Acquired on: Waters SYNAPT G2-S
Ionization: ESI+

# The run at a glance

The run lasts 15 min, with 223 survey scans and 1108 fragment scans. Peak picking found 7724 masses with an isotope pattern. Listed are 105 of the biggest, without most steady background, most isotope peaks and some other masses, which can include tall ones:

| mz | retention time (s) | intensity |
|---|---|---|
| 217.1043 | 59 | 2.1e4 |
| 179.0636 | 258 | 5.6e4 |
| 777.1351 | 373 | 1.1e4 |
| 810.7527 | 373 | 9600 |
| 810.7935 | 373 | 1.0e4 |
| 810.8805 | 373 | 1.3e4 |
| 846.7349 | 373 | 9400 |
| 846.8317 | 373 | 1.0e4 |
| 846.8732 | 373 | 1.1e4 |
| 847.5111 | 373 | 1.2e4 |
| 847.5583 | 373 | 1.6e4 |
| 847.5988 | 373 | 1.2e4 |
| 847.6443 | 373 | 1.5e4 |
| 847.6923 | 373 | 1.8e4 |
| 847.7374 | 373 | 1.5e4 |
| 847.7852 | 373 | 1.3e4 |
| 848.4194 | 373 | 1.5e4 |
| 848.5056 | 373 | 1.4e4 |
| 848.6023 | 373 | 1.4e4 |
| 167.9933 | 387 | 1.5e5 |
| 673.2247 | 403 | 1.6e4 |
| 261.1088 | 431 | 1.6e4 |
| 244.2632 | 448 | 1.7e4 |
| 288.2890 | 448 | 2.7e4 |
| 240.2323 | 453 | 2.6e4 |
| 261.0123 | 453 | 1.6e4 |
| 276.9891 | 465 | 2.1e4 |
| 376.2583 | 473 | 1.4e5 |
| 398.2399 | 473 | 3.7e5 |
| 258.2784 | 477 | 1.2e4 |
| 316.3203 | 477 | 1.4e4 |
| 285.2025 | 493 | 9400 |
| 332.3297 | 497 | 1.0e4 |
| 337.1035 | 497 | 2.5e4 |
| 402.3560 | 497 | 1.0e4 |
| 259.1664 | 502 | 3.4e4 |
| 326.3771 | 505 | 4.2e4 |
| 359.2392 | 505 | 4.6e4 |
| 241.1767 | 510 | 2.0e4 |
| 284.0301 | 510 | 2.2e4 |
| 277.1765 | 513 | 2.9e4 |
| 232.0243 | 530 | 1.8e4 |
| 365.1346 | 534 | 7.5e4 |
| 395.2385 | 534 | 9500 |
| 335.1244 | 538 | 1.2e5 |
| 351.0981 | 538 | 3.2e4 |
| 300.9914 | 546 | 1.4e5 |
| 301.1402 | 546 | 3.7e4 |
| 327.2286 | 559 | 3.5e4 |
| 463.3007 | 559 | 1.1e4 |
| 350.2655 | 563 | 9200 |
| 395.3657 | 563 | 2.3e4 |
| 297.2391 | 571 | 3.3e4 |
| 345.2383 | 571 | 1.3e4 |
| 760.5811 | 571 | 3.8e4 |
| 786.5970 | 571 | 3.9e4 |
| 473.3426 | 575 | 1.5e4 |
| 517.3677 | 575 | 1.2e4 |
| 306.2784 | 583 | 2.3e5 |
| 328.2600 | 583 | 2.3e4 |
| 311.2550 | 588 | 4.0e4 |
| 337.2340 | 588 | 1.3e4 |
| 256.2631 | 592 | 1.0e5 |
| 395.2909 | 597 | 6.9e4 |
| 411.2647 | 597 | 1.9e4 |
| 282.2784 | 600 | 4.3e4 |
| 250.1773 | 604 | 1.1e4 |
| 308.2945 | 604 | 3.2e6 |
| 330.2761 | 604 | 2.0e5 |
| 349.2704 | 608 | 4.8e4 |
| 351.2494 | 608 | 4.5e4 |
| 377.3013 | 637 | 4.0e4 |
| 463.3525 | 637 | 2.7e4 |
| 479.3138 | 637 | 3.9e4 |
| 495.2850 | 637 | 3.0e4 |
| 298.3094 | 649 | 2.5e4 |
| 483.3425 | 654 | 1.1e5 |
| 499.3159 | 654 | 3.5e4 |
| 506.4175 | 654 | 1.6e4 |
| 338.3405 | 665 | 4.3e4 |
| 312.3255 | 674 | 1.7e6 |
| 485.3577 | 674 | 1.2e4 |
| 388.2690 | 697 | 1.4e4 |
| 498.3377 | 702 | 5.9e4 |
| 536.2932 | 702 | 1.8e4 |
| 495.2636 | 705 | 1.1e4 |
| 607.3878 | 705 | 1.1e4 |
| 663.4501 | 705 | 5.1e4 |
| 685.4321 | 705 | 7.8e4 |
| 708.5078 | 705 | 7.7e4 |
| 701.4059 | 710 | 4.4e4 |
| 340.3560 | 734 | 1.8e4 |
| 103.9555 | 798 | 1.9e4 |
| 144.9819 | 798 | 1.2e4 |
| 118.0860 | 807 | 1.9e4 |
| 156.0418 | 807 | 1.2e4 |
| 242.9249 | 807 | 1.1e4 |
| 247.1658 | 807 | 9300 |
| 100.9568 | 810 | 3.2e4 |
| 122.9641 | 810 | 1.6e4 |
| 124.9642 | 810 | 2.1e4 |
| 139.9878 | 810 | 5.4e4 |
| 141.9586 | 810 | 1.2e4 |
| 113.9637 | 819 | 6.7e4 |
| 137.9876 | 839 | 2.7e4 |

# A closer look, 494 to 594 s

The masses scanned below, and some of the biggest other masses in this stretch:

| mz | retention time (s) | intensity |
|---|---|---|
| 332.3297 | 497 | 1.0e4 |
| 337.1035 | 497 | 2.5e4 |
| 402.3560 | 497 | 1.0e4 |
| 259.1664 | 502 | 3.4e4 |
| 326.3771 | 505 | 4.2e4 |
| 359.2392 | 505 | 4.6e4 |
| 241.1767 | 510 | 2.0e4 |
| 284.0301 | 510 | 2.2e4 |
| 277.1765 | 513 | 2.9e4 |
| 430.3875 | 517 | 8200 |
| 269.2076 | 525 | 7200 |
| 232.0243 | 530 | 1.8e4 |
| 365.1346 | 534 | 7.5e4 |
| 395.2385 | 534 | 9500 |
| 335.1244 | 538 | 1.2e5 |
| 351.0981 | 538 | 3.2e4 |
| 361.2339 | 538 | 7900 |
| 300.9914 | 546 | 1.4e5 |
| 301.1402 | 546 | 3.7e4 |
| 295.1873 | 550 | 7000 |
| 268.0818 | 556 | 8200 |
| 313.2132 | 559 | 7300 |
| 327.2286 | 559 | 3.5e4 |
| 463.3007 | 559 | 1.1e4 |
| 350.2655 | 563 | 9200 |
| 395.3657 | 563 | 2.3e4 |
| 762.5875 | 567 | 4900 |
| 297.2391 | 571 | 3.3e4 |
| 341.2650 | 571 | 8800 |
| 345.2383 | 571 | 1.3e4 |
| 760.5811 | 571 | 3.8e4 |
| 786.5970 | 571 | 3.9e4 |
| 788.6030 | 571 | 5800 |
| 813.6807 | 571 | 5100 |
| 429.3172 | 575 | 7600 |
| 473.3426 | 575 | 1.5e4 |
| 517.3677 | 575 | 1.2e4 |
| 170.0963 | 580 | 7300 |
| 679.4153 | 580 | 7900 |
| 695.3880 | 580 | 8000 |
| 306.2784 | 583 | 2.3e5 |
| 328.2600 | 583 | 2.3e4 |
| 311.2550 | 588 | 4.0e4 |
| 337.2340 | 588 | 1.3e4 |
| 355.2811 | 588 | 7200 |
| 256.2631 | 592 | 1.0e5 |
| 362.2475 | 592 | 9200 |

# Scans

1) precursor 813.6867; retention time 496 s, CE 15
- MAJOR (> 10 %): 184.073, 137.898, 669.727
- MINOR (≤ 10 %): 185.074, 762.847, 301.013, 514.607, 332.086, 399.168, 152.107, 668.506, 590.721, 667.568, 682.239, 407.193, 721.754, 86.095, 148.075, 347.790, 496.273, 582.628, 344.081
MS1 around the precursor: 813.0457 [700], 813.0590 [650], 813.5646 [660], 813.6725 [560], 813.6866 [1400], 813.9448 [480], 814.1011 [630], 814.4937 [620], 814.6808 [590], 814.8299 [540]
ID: Lipid SM 42:2;O2 (C47H93N2O6P, [M+H]+); chains and positions are not fixed. A better scan would help confirm this. Estimated probability 0.92. The spectrum may be mixed.
Fragment ions: 86.095 = C5H12N+; 148.075 = C9H10NO+; 152.107 = C9H14NO+; 184.073 = C5H15NO4P+

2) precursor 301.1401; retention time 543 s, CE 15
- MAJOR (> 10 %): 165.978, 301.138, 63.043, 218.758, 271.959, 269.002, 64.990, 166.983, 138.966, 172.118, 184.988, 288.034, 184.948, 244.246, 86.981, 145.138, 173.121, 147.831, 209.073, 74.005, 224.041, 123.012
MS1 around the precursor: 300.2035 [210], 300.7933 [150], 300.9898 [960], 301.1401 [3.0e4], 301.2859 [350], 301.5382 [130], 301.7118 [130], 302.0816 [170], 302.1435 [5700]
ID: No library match. No formula scored well.

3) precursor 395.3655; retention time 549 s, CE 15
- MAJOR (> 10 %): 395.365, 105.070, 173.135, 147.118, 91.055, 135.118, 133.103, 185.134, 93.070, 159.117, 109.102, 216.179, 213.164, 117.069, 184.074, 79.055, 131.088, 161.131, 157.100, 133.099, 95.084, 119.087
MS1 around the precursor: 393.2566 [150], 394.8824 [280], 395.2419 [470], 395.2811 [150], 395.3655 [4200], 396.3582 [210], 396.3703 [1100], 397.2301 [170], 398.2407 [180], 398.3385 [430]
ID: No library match. No formula scored well.

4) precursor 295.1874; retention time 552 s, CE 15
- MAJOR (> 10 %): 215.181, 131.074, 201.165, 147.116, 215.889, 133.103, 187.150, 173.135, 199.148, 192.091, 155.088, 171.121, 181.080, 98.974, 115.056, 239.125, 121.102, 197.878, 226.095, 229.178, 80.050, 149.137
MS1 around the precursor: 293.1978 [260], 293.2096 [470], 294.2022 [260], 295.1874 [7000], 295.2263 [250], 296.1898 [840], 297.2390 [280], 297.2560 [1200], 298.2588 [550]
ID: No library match. No formula scored well. Precursor loses C4H8 to 239.125.

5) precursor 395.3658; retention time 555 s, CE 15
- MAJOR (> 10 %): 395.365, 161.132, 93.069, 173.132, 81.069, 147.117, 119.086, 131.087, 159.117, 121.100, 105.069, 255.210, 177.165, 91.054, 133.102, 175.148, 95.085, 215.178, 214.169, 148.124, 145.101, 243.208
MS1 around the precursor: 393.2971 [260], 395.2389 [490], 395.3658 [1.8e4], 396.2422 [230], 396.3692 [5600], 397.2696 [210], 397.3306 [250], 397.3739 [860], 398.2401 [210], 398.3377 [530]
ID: Best ion formula, uncertain: C29H47+. Estimated probability 0.60.
Possible structures for C29H46 [M+H]+ (probability): 0.18 CCC(C=CC(C)C1CCC2C3CC=C4C=CCCC4(C)C3CCC12C)C(C)C; 0.14 CC=C(CCC(C)C1CCC2C3CC=C4C=CCCC4(C)C3CCC12C)C(C)C; 0.10 CCC(C=CC(C)C1CCC2C3CC=C4CC=CCC4(C)C3CCC12C)C(C)C; 0.58 something else
Fragment ions: 91.054 = C7H7+; 95.085 = C7H11+; 105.069 = C8H9+; 119.086 = C9H11+; 121.100 = C9H13+; 133.102 = C10H13+; 145.101 = C11H13+; 147.117 = C11H15+; 159.117 = C12H15+; 161.132 = C12H17+; 173.132 = C13H17+; 175.148 = C13H19+; 177.165 = C13H21+; 255.210 = C19H27+ (loss of C10H20); 395.365 = C29H47+ precursor

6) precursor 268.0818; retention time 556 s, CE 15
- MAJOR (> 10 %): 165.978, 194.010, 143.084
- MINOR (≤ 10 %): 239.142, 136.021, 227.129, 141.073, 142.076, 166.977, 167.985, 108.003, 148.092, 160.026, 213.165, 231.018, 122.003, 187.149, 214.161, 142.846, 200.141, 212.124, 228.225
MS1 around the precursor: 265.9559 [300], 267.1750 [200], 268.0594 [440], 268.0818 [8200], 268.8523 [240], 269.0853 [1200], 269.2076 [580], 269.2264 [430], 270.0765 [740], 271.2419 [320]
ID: Best ion formula, uncertain: C13H18NOS2+. Estimated probability 0.60.
Possible structures for C13H17NOS2 [M+H]+ (probability): 0.19 2-(2-butoxyethylsulfanyl)-1,3-benzothiazole, CCCCOCCSc1nc2ccccc2s1; 0.81 something else
Fragment ions: 136.021 = C7H6NS+ (loss of C6H12OS); 141.073 = C8H13S+ (loss of C5H5NOS); 160.026 = C6H10NS2+ (loss of C7H8O); 165.978 = C7H4NS2+ (loss of C6H14O); 194.010 = C9H8NS2+ (loss of C4H10O)

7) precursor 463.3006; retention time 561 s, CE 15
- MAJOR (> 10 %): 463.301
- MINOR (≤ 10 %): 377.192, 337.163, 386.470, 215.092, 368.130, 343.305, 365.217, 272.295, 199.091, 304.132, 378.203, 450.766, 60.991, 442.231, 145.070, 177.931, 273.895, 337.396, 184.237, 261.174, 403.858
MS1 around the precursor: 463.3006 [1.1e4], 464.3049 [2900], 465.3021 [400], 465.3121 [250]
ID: The ion is C25H44NaO6+. A better scan would help confirm this.

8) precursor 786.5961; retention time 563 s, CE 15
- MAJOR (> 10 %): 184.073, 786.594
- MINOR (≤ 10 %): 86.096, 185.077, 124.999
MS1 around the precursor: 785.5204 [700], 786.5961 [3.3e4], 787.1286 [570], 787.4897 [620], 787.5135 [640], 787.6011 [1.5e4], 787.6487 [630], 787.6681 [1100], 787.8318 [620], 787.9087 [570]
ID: Level 3: PC 36:2 | C44H84NO8P | [M+H]+.
Fragment ions: 86.096 = C5H12N+; 124.999 = C2H6O4P+; 184.073 = C5H15NO4P+; 786.594 = C44H85NO8P+ precursor

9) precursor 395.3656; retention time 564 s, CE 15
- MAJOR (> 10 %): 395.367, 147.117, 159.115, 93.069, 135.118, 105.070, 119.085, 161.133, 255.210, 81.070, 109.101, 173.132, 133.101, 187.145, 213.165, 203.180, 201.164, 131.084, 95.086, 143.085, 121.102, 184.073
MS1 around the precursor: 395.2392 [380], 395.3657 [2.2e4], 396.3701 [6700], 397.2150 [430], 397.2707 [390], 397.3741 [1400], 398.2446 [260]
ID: Best ion formula, uncertain: C29H47+. Estimated probability 0.80. Likely class: Steroids and steroid derivatives.
Fragment ions: 81.070 = C6H9+; 93.069 = C7H9+; 95.086 = C7H11+; 105.070 = C8H9+; 109.101 = C8H13+; 119.085 = C9H11+; 121.102 = C9H13+; 133.101 = C10H13+; 135.118 = C10H15+; 143.085 = C11H11+; 147.117 = C11H15+; 161.133 = C12H17+; 173.132 = C13H17+; 201.164 = C15H21+ (loss of C14H26); 203.180 = C15H23+ (loss of C14H24); 213.165 = C16H21+ (loss of C13H26); 255.210 = C19H27+ (loss of C10H20); 395.367 = C29H47+ precursor

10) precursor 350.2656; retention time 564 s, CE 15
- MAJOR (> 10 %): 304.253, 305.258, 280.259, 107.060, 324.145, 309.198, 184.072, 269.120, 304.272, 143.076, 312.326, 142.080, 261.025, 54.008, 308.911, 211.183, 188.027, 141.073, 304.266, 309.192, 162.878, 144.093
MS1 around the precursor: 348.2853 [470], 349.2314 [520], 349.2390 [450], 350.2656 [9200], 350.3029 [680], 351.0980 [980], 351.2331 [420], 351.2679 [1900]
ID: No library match. No formula scored well.

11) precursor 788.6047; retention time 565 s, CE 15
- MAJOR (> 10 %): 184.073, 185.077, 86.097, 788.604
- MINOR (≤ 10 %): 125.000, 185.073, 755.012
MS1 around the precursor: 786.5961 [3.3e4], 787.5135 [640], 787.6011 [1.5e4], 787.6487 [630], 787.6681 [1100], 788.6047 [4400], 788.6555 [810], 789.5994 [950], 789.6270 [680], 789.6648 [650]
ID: Best ion formula, uncertain: C44H85NO8P+. What was isolated is the M+2 isotope of that ion. Estimated probability 0.78. The spectrum may be mixed.

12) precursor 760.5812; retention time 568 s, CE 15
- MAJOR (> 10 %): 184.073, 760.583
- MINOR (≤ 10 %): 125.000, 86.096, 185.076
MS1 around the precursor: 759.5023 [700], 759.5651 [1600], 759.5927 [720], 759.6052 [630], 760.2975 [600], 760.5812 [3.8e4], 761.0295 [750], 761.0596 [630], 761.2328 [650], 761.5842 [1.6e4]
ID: PC 34:1, C42H82NO8P, [M+H]+; phosphatidylcholine by its class-specific fragments.
Fragment ions: 86.096 = C5H12N+; 125.000 = C2H6O4P+; 184.073 = C5H15NO4P+; 760.583 = C42H83NO8P+ precursor

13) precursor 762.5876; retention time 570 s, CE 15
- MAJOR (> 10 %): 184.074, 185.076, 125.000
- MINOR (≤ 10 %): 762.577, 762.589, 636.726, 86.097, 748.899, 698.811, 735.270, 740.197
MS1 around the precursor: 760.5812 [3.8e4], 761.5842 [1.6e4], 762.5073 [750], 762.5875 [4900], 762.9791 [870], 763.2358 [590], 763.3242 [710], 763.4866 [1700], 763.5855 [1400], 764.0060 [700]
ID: Likely the lipid PC 34:1 (C42H82NO8P, [M+H]+). What was isolated is the M+2 isotope of that ion. Estimated probability 0.83. The spectrum may be mixed.

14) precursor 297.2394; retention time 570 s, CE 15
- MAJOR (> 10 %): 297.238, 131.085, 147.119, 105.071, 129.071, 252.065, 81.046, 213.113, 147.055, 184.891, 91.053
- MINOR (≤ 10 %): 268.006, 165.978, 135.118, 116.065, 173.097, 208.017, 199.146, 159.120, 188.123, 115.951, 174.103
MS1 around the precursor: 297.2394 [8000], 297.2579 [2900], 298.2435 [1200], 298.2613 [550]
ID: Reads as siloxane background ion. A better scan would help confirm this. Estimated probability 0.93.

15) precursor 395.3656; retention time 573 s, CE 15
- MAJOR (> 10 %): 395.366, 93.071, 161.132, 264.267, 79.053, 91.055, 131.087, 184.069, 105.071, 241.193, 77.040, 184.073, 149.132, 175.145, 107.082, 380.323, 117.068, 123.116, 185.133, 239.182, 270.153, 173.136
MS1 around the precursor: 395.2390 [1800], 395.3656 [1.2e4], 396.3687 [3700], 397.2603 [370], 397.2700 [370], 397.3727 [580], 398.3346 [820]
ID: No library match. No formula scored well.

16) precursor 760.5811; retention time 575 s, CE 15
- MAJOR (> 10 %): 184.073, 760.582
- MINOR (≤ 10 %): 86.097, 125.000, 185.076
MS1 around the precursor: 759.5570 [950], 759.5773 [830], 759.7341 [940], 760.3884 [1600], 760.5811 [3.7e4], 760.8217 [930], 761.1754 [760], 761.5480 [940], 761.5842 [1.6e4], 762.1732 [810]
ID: phosphatidylcholine; PC 34:1; C42H82NO8P; [M+H]+.
Fragment ions: 86.097 = C5H12N+; 125.000 = C2H6O4P+; 184.073 = C5H15NO4P+; 760.582 = C42H83NO8P+ precursor

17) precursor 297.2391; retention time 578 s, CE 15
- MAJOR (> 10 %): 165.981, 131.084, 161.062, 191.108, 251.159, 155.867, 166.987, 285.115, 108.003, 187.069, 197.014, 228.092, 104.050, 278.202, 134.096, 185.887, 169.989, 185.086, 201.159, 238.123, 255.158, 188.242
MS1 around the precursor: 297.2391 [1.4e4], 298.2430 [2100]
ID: Reads as siloxane background ion. A better scan would help confirm this. Estimated probability 0.93.

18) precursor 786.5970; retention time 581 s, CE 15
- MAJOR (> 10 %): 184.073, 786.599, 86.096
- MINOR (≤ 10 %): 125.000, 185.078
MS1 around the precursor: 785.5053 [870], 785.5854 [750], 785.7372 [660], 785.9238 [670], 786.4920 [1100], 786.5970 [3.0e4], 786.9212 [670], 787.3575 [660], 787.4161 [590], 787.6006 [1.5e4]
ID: Level 3: PC 36:2 | C44H84NO8P | [M+H]+.
Fragment ions: 86.096 = C5H12N+; 125.000 = C2H6O4P+; 184.073 = C5H15NO4P+; 786.599 = C44H85NO8P+ precursor

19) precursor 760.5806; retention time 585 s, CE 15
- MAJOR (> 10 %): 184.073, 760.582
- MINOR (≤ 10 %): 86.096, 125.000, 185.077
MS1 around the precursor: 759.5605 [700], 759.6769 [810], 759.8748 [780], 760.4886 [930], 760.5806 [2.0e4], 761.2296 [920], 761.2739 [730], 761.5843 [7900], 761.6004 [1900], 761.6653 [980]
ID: PC 34:1, C42H82NO8P, [M+H]+; phosphatidylcholine by its class-specific fragments.
Fragment ions: 86.096 = C5H12N+; 125.000 = C2H6O4P+; 184.073 = C5H15NO4P+; 760.582 = C42H83NO8P+ precursor

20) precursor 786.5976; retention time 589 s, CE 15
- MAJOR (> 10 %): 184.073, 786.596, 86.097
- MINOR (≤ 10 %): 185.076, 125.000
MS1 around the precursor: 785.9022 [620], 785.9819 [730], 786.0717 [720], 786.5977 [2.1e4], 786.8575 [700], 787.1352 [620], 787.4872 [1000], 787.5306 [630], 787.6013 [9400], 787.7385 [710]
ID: Fragments are those of a phosphatidylcholine. Mass fits PC 36:2, C44H84NO8P, as [M+H]+.
Fragment ions: 86.097 = C5H12N+; 125.000 = C2H6O4P+; 184.073 = C5H15NO4P+; 786.596 = C44H85NO8P+ precursor

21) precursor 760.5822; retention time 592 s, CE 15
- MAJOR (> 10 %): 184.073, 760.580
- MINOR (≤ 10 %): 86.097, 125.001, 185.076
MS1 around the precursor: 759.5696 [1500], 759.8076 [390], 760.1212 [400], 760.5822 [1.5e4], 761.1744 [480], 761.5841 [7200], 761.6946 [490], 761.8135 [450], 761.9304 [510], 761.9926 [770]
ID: Lipid: PC 34:1 (C42H82NO8P, [M+H]+).
Fragment ions: 86.097 = C5H12N+; 125.001 = C2H6O4P+; 184.073 = C5H15NO4P+; 760.580 = C42H83NO8P+ precursor

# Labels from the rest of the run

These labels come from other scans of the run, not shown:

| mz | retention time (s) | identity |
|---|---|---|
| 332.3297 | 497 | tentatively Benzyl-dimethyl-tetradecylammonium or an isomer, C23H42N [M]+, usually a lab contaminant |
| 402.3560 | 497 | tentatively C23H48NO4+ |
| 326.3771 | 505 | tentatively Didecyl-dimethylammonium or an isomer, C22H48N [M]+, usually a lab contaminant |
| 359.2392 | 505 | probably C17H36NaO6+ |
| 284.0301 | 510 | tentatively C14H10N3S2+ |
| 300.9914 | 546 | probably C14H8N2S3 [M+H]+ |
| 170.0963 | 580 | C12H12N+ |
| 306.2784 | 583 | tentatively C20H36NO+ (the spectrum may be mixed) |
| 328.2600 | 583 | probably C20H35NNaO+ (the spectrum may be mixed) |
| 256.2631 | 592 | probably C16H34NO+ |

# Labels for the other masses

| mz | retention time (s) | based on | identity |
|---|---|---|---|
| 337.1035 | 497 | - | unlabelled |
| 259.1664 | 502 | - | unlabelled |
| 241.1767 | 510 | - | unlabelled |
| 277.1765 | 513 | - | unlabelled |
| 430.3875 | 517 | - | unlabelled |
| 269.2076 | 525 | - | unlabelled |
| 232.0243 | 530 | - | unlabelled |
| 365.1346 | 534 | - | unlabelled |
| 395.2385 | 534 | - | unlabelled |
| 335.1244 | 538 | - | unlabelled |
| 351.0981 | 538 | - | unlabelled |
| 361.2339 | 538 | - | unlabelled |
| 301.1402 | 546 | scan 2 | unlabelled |
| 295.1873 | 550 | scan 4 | unlabelled |
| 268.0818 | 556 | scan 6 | tentatively C13H18NOS2+ |
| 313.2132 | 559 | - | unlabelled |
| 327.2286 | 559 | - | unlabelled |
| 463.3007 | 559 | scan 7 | probably C25H44NaO6+ |
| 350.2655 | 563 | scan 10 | unlabelled |
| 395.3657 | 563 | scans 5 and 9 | tentatively C29H47+ |
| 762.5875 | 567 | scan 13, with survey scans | probably an isotope peak of 760.5811 |
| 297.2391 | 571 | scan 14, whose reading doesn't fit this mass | probably an ethoxylated polymer, in a series 44.026 Da apart in neutral mass |
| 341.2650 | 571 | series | probably an ethoxylated polymer, in a series 44.026 Da apart in neutral mass |
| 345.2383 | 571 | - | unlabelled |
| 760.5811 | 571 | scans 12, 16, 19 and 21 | PC 34:1, C42H82NO8P [M+H]+ |
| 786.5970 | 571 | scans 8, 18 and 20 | PC 36:2, C44H84NO8P [M+H]+ |
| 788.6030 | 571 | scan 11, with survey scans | probably an isotope peak of 786.5970 |
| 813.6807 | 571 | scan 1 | likely SM 42:2;O2, C47H93N2O6P [M+H]+ (the spectrum may be mixed) |
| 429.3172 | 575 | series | probably an ethoxylated polymer, in a series 44.026 Da apart in neutral mass |
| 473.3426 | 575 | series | probably an ethoxylated polymer, in a series 44.026 Da apart in neutral mass |
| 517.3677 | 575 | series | probably an ethoxylated polymer, in a series 44.026 Da apart in neutral mass |
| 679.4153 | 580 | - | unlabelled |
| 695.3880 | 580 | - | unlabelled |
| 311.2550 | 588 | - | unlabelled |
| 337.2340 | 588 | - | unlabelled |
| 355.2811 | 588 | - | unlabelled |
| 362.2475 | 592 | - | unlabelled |